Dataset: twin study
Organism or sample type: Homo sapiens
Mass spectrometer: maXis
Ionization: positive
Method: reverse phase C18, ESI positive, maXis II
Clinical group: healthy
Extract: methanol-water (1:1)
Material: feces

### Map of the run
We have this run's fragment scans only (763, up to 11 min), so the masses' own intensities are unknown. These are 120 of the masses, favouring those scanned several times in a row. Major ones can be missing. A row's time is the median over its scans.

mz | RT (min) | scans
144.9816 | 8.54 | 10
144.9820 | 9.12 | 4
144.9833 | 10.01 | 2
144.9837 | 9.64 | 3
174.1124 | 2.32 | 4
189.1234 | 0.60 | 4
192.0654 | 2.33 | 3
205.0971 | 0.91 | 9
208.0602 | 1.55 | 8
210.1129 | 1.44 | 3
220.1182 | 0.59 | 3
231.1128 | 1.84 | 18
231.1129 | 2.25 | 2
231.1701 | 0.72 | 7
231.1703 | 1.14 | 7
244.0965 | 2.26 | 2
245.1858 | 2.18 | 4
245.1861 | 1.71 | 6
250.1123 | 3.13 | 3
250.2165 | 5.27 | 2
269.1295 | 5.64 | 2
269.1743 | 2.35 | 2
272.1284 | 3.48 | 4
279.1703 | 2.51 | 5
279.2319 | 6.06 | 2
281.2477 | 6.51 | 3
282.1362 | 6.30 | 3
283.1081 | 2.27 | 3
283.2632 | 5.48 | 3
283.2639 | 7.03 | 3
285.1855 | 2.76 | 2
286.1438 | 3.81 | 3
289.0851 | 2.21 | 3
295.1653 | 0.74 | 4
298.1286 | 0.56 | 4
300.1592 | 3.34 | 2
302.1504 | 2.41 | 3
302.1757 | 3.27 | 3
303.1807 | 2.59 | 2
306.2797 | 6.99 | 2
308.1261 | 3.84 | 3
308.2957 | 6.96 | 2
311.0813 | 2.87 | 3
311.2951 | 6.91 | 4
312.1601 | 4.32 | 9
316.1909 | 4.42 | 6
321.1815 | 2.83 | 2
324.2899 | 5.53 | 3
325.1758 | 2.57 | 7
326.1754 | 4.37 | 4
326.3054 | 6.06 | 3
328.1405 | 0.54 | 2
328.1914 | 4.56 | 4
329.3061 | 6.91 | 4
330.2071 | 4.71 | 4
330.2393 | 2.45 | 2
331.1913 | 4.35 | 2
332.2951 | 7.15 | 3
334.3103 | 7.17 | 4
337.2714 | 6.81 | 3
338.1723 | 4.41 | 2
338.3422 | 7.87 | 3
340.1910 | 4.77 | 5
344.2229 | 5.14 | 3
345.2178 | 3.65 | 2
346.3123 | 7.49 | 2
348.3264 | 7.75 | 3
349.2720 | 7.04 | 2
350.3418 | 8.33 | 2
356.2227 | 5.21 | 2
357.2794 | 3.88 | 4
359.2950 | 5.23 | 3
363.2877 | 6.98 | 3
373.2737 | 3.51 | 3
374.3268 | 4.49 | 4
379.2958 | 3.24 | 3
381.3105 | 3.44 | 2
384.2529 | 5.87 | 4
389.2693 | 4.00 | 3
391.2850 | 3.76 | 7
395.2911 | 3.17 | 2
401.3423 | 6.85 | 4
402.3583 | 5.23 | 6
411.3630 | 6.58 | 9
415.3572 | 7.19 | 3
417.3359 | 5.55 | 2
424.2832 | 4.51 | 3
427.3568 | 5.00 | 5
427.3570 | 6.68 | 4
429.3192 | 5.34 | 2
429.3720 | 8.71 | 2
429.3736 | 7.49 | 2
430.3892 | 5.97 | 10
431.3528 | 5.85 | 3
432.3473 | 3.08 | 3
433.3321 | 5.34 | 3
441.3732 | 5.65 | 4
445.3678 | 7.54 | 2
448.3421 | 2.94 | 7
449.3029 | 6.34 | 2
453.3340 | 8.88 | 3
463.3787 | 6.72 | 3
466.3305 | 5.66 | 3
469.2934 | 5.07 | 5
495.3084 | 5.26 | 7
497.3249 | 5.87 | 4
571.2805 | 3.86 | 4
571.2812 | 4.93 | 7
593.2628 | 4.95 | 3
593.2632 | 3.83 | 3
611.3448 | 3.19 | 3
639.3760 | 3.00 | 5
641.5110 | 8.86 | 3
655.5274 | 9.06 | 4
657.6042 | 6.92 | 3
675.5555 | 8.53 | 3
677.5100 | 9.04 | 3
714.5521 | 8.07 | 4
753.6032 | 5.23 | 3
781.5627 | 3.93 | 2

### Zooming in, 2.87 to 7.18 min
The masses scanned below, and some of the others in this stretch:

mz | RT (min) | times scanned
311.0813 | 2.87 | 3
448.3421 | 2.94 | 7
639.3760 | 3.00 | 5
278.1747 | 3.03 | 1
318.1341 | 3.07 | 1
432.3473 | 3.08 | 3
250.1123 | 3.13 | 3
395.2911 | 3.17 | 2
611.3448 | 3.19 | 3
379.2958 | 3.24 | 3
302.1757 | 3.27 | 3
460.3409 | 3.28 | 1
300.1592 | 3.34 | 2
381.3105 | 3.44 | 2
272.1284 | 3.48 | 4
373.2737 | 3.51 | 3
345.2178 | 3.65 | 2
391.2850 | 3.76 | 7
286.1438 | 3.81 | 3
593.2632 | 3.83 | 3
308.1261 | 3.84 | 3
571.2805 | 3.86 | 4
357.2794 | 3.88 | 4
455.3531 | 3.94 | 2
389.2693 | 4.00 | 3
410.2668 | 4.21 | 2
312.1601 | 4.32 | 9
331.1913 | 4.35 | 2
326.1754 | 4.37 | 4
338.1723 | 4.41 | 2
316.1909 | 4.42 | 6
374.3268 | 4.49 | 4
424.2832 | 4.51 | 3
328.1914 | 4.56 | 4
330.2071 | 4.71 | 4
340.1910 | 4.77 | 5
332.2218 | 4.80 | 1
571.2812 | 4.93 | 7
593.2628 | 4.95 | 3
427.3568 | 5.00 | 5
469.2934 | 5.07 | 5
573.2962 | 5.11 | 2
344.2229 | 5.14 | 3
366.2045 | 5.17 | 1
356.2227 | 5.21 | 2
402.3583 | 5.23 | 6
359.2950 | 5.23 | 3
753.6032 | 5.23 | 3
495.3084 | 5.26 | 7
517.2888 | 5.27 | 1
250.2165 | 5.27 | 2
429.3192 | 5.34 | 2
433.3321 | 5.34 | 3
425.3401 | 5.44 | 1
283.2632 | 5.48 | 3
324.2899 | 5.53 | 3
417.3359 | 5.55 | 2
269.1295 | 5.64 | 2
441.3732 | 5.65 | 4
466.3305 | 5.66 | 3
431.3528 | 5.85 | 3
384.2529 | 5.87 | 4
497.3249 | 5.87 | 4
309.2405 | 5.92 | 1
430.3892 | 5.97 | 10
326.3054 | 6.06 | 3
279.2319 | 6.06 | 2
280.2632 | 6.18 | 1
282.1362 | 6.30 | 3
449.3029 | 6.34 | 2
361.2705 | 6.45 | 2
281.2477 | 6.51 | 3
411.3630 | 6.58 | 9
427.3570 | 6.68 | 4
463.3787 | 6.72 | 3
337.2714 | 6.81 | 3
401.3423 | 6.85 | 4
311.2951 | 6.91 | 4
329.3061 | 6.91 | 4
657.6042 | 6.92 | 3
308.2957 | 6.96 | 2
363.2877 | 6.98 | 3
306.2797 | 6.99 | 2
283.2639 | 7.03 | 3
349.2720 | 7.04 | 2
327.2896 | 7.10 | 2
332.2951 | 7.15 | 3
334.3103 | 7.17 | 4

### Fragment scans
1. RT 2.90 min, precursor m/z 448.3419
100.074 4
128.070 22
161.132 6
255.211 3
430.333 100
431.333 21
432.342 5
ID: Peaks explained: 430.333 C27H44NO3+, 161.132 C12H17+, 128.070 C6H10NO2+. The ion is C27H46NO4+. Likely class: Steroids and steroid derivatives.

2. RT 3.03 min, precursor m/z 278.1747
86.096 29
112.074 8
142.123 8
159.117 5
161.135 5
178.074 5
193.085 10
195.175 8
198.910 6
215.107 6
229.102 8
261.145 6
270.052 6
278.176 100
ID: Assigned ions: 193.085 C11H13O3+, 86.096 C5H12N+. Ion C16H24NO3+, likely [M+H]+ of C16H23NO3; structure open.

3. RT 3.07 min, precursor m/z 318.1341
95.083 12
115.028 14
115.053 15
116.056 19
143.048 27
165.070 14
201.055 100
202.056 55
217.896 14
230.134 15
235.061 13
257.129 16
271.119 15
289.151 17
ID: Fragments: 165.070 C13H9+, 115.053 C9H7+. Tentative composition C17H20NO5+. Some main peaks are unassigned, so the spectrum may be mixed.

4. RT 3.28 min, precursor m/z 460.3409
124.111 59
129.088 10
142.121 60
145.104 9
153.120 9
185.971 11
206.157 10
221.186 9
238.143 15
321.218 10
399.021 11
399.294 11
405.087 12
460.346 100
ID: By mass alone: 124.111 C8H14N+.

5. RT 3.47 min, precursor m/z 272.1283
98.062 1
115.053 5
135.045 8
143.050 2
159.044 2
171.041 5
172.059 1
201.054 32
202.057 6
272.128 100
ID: [M+H]+, C16H17NO3, O=C(C=CC=Cc1ccc2c(c1)OCO2)N1CCCC1, Piperyline [level 2]. Class: Organoheterocyclic compounds > Benzodioxoles.

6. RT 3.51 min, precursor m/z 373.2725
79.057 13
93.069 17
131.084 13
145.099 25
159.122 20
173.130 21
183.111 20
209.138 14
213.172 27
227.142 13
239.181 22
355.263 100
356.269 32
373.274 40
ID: Losses from the precursor: H2O to 355.263. Fragment formulas: 355.263 C24H35O2+, 227.142 C16H19O+, 93.069 C7H9+. The ion is C24H37O3+.

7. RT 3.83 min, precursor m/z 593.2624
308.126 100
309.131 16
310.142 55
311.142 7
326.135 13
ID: The ion is C34H38N2NaO6+.

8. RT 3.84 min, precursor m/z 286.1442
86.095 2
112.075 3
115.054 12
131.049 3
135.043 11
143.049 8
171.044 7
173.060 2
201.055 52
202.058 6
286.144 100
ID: Peaks explained: 201.055 C12H9O3+, 171.044 C11H7O2+, 143.049 C10H7O+, 135.043 C8H7O2+, 115.054 C9H7+, 112.075 C6H10NO+. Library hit: Piperine; C17H19NO3; [M+H]+; O=C(C=CC=Cc1ccc2c(c1)OCO2)N1CCCCC1. Regioisomers cannot be ruled out by MS2. Compound class: Alkaloids and derivatives.

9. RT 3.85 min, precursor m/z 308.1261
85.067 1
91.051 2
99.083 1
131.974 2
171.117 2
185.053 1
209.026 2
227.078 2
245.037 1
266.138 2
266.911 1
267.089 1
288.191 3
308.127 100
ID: Elutes with scan 8, and together they fit one molecule, C17H19NO3, as [M+H]+ there and [M+Na]+ here. That would make the ion C17H19NNaO3+.

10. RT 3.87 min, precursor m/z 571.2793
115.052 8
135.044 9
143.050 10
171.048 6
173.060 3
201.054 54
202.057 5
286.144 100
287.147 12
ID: Appears at about the same time as scan 8, and the two masses fit one molecule, C17H19NO3, as [M+H]+ there and [2M+H]+ here. The ion is then C34H39N2O6+.

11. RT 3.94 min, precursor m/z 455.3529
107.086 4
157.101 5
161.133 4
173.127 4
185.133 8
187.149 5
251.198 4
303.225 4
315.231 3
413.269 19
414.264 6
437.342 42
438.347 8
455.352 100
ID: The ion is C30H47O3+.
Structure candidates for C30H46O3 [M+H]+, most likely first:
- lucidal, CC(C=O)=CCCC(C)C1CCC2(C)C3=C(CCC12C)C1(C)CCC(O)C(C)(C)C1CC3=O, p=7%
- Ganoderic Acid Y, CC(=CCCC(C)C1CCC2(C)C3=CCC4C(C)(CCC(O)C4(C)C)C3=CCC12C)C(=O)O, p=5%
- not listed, p=88%

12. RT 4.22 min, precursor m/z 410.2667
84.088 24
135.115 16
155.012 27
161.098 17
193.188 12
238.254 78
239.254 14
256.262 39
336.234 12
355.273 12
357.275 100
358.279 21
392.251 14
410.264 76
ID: Tentative composition C19H41NO6P+. A better scan would help confirm this.

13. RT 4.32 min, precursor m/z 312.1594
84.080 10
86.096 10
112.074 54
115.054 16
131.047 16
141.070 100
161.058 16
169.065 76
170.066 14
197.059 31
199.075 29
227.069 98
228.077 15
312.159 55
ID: Fragments: 227.069 C14H11O3+, 199.075 C13H11O2+, 197.059 C13H9O2+, 169.065 C12H9O+, 141.070 C11H9+, 115.054 C9H7+. The ion is C19H22NO3+. Likely class: Benzodioxoles.

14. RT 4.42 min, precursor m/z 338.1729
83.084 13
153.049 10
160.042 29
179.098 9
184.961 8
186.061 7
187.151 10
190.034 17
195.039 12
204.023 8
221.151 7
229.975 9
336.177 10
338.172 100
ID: The ion is C19H25NNaO3+. Another ion of the same compound would help confirm this.

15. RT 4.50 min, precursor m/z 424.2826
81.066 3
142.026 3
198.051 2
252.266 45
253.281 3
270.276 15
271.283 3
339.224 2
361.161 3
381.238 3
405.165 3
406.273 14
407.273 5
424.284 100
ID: Fragment formulas: 381.238 C18H38O6P+, 198.051 C5H13NO5P+, 142.026 C2H9NO4P+. Tentative composition C20H43NO6P+.

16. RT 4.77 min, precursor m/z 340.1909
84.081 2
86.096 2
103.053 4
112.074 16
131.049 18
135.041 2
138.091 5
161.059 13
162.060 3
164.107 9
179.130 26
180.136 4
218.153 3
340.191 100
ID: The ion is C21H26NO3+. Likely class: Benzodioxoles.

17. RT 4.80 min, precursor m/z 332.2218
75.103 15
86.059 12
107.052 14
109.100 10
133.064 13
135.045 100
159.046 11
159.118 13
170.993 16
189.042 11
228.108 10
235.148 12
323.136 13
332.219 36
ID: Assigned ions: 235.148 C18H19+, 133.064 C9H9O+. Tentative composition C20H30NO3+.

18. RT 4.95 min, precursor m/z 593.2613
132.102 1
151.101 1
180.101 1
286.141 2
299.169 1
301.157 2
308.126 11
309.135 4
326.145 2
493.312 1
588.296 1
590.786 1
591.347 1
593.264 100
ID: The ion is C34H38N2NaO6+. Another ion of the same compound would help confirm this.

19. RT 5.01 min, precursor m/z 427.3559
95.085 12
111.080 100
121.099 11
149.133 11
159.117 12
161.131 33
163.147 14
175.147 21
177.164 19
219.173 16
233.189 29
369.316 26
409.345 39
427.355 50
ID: Assigned product ions: 409.345 C29H45O+, 369.316 C26H41O+, 233.189 C16H25O+, 111.080 C7H11O+. The ion is C29H47O2+.

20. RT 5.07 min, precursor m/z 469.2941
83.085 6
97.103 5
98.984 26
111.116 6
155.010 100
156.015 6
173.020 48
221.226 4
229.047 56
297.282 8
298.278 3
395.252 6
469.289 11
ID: Peaks explained: 229.047 C6H14O7P+, 155.010 C3H8O5P+. Lipid LPG O-16:1 (C22H45O8P, [M+H]+); chains and positions are not fixed.

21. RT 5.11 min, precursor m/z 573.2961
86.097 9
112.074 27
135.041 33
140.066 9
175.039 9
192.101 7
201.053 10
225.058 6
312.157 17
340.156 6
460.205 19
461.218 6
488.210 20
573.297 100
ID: Fragment formulas: 312.157 C19H22NO3+, 201.053 C12H9O3+, 192.101 C11H14NO2+, 175.039 C10H7O3+, 86.097 C5H12N+. Tentative composition C34H41N2O6+.

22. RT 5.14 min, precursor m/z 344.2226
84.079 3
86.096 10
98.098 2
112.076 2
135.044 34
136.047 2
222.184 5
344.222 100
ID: Assigned product ions: 222.184 C14H24NO+, 135.044 C8H7O2+, 112.076 C6H10NO+, 86.096 C5H12N+. [M+H]+, C21H29NO3, O=C(CCCCCCC=Cc1ccc2c(c1)OCO2)N1CCCCC1, Piperolein B [level 2]. (Benzodioxoles)

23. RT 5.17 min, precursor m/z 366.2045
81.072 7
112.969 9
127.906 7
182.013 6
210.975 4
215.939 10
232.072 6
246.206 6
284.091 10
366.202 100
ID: Comes out with scan 22, and together they fit one molecule, C21H29NO3, as [M+H]+ there and [M+Na]+ here. That would make the ion C21H29NNaO3+.

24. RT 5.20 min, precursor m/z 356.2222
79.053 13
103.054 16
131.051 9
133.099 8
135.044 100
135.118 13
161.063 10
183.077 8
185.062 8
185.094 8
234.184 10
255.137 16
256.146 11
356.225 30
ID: Fragments: 255.137 C17H19O2+, 234.184 C15H24NO+, 135.118 C10H15+, 135.044 C8H7O2+, 103.054 C8H7+. The ion is C22H30NO3+.

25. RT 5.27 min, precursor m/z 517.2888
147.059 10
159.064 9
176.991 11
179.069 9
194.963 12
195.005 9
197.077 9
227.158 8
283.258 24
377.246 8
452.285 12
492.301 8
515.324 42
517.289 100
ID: The ion is C24H47NaO8P+. Another ion of the same compound would help confirm this.

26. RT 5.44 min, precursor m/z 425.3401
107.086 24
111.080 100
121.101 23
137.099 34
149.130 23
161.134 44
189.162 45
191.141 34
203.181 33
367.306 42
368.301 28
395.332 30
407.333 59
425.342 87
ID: Fragment formulas: 395.332 C28H43O+, 111.080 C7H11O+, 107.086 C8H11+. Tentative composition C29H45O2+.

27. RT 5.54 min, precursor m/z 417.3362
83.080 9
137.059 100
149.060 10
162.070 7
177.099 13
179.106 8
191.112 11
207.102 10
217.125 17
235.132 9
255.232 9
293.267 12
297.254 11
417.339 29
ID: Peaks explained: 207.102 C12H15O3+, 149.060 C9H9O2+, 137.059 C8H9O2+. The ion is C27H45O3+.

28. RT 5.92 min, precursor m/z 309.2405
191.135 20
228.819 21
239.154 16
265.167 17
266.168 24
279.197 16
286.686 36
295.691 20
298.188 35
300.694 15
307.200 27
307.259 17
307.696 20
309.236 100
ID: Not annotated.

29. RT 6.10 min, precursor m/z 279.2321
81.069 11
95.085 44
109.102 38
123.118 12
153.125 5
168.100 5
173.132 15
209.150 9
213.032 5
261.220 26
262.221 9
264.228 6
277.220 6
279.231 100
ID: Assigned product ions: 261.220 C18H29O+, 109.102 C8H13+, 95.085 C7H11+, 81.069 C6H9+. The ion is C18H31O2+. May be an in-source fragment.

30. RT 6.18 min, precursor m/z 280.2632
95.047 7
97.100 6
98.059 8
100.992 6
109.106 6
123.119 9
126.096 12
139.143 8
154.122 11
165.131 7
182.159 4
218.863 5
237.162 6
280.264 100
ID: Peaks explained: 154.122 C9H16NO+, 98.059 C5H8NO+. Ion C18H34NO+, likely [M+H]+ of C18H33NO; structure open.

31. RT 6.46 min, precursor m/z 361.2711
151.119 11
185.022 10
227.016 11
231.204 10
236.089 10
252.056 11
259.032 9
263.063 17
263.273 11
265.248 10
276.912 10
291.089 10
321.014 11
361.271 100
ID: The ion is C21H38NaO3+. Another ion of the same compound would help confirm this.

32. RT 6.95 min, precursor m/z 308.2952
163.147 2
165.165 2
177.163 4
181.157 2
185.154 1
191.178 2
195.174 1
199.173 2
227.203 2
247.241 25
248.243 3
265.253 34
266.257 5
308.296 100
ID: Fragment formulas: 265.253 C18H33O+, 247.241 C18H31+, 177.163 C13H21+. The ion is C20H38NO+.

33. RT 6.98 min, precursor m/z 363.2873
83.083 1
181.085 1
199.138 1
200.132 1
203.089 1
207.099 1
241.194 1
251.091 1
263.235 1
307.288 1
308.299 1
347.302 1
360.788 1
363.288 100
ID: Tentative composition C21H40NaO3+. Another ion of the same compound would help confirm this.

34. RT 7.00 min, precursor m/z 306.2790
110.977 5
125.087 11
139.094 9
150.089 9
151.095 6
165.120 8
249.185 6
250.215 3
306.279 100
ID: Losses from the precursor: C4H8 to 250.215. Tentative composition C20H36NO+. Another ion of the same compound would help confirm this.

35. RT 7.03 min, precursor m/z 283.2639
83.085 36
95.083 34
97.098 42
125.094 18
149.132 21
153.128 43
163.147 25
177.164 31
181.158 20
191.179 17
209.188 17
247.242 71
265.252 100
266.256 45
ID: Losses from the precursor: 2 H2O to 247.242. The ion is C18H35O2+. A better scan would help confirm this. Some main peaks are unassigned, so the spectrum may be mixed.

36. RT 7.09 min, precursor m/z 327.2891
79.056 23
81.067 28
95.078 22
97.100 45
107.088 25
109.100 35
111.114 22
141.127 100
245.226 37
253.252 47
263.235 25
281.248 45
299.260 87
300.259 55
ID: Peaks explained: 253.252 C17H33O+, 141.127 C9H17O+. Ion C20H39O3+, likely [M+H]+ of C20H38O3; structure open.
Structure candidates for C20H38O3 [M+H]+, most likely first:
- ethyl 10-oxooctadecanoate, CCCCCCCCC(=O)CCCCCCCCC(=O)OCC, p=25%
- not listed, p=75%

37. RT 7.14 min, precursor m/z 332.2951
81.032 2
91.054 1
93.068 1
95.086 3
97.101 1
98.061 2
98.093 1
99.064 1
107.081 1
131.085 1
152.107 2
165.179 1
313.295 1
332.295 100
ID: Fragment formulas: 152.107 C9H14NO+, 131.085 C10H11+, 97.101 C7H13+, 81.032 C5H5O+. Tentative composition C22H38NO+.

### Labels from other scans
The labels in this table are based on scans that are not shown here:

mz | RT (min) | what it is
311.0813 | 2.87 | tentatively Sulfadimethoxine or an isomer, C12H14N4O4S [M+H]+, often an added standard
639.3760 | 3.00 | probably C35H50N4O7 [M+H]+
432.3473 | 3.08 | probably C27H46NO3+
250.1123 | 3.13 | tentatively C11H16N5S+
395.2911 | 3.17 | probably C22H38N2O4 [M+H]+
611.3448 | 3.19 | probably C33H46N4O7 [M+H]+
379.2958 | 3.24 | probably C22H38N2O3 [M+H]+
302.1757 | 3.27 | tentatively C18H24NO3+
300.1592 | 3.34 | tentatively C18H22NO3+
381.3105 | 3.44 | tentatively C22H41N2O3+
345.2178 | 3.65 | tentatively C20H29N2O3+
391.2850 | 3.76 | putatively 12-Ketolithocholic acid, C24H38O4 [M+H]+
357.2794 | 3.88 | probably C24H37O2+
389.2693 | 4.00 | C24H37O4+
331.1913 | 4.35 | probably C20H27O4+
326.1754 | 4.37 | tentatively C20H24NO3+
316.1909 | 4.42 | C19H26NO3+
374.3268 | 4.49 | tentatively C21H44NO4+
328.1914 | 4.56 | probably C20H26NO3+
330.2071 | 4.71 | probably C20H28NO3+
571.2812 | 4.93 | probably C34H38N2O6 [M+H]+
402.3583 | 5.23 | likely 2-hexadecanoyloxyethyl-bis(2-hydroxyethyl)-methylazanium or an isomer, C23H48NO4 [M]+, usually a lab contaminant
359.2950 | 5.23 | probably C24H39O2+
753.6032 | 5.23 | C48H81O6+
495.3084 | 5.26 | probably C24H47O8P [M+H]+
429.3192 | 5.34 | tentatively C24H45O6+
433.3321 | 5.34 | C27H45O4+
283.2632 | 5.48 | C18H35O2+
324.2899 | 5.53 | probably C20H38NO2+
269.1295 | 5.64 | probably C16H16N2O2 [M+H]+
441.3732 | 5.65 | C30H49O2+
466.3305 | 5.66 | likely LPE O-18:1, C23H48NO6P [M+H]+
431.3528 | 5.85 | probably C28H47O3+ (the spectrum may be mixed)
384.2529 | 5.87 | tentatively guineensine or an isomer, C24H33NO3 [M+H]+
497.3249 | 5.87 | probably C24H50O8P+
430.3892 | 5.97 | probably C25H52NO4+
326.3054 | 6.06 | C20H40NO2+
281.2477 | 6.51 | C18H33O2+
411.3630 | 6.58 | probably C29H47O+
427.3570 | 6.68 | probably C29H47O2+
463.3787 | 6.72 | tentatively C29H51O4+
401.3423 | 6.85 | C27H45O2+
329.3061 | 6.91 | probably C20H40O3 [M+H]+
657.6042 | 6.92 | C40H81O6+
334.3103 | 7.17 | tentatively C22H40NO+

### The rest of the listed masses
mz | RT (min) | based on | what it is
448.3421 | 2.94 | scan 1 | C27H46NO4+
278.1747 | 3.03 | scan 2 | probably C16H23NO3 [M+H]+
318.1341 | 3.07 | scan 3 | tentatively C17H20NO5+ (the spectrum may be mixed)
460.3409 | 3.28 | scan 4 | unassigned
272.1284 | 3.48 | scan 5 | putatively Piperyline, C16H17NO3 [M+H]+
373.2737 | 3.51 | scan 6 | probably C24H37O3+
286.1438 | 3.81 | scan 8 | putatively Piperine, C17H19NO3 [M+H]+
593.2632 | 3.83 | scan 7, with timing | probably [2M+Na]+ of the molecule that gives 286.1438 (putatively Piperine)
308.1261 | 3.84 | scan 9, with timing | probably [M+Na]+ of the molecule that gives 286.1438 (putatively Piperine)
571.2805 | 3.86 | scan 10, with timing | probably [2M+H]+ of the molecule that gives 286.1438 (putatively Piperine)
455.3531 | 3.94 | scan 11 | C30H47O3+
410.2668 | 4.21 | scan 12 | tentatively C19H41NO6P+
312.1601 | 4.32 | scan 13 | C19H22NO3+
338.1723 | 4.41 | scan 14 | probably C19H25NNaO3+
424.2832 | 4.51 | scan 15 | tentatively C20H43NO6P+
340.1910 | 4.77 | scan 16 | C21H26NO3+
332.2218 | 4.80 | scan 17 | tentatively C20H30NO3+
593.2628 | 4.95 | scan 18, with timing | probably [M+Na]+ of the molecule that gives 571.2812 (C34H38N2O6)
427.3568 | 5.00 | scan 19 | C29H47O2+
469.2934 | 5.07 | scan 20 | LPG O-16:1, C22H45O8P [M+H]+
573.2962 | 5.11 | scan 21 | tentatively C34H41N2O6+
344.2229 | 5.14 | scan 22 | putatively Piperolein B, C21H29NO3 [M+H]+
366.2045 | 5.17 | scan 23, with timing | probably [M+Na]+ of the molecule that gives 344.2229 (putatively Piperolein B)
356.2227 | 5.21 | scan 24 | C22H30NO3+
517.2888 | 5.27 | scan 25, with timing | probably [M+Na]+ of the molecule that gives 495.3084 (C24H47O8P)
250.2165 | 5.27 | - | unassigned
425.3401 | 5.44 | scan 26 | tentatively C29H45O2+
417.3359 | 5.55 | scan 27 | C27H45O3+
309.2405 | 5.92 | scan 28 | unassigned
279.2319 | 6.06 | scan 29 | C18H31O2+
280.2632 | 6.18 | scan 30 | probably C18H33NO [M+H]+
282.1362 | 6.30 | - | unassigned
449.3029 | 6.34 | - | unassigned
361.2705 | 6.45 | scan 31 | probably C21H38NaO3+
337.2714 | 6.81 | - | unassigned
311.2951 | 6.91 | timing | probably [M+H-H2O]+ of the molecule that gives 329.3061 (C20H40O3)
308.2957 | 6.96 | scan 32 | C20H38NO+
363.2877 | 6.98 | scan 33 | tentatively C21H40NaO3+
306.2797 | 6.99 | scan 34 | tentatively C20H36NO+
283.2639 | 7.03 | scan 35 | probably C18H35O2+ (the spectrum may be mixed)
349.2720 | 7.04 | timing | probably [M+Na]+ of the molecule that gives 327.2896 (C20H38O3)
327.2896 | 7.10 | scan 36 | probably C20H38O3 [M+H]+
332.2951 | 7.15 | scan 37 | tentatively C22H38NO+

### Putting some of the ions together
- At 3.81 min, 4 masses probably come from one molecule, putatively Piperine (C17H19NO3): 286.1438 [M+H]+, 308.1261 [M+Na]+, 571.2805 [2M+H]+ and 593.2632 [2M+Na]+.
- At 4.93 min, 2 masses probably come from one molecule, C34H38N2O6: 571.2812 [M+H]+ and 593.2628 [M+Na]+.
- At 5.14 min, 2 masses probably come from one molecule, putatively Piperolein B (C21H29NO3): 344.2229 [M+H]+ and 366.2045 [M+Na]+.
- At 5.26 min, 2 masses probably come from one molecule, C24H47O8P: 495.3084 [M+H]+ and 517.2888 [M+Na]+.
- At 6.91 min, 2 masses probably come from one molecule, C20H40O3: 329.3061 [M+H]+ and 311.2951 [M+H-H2O]+.
- At 7.10 min, 2 masses probably come from one molecule, C20H38O3: 327.2896 [M+H]+ and 349.2720 [M+Na]+.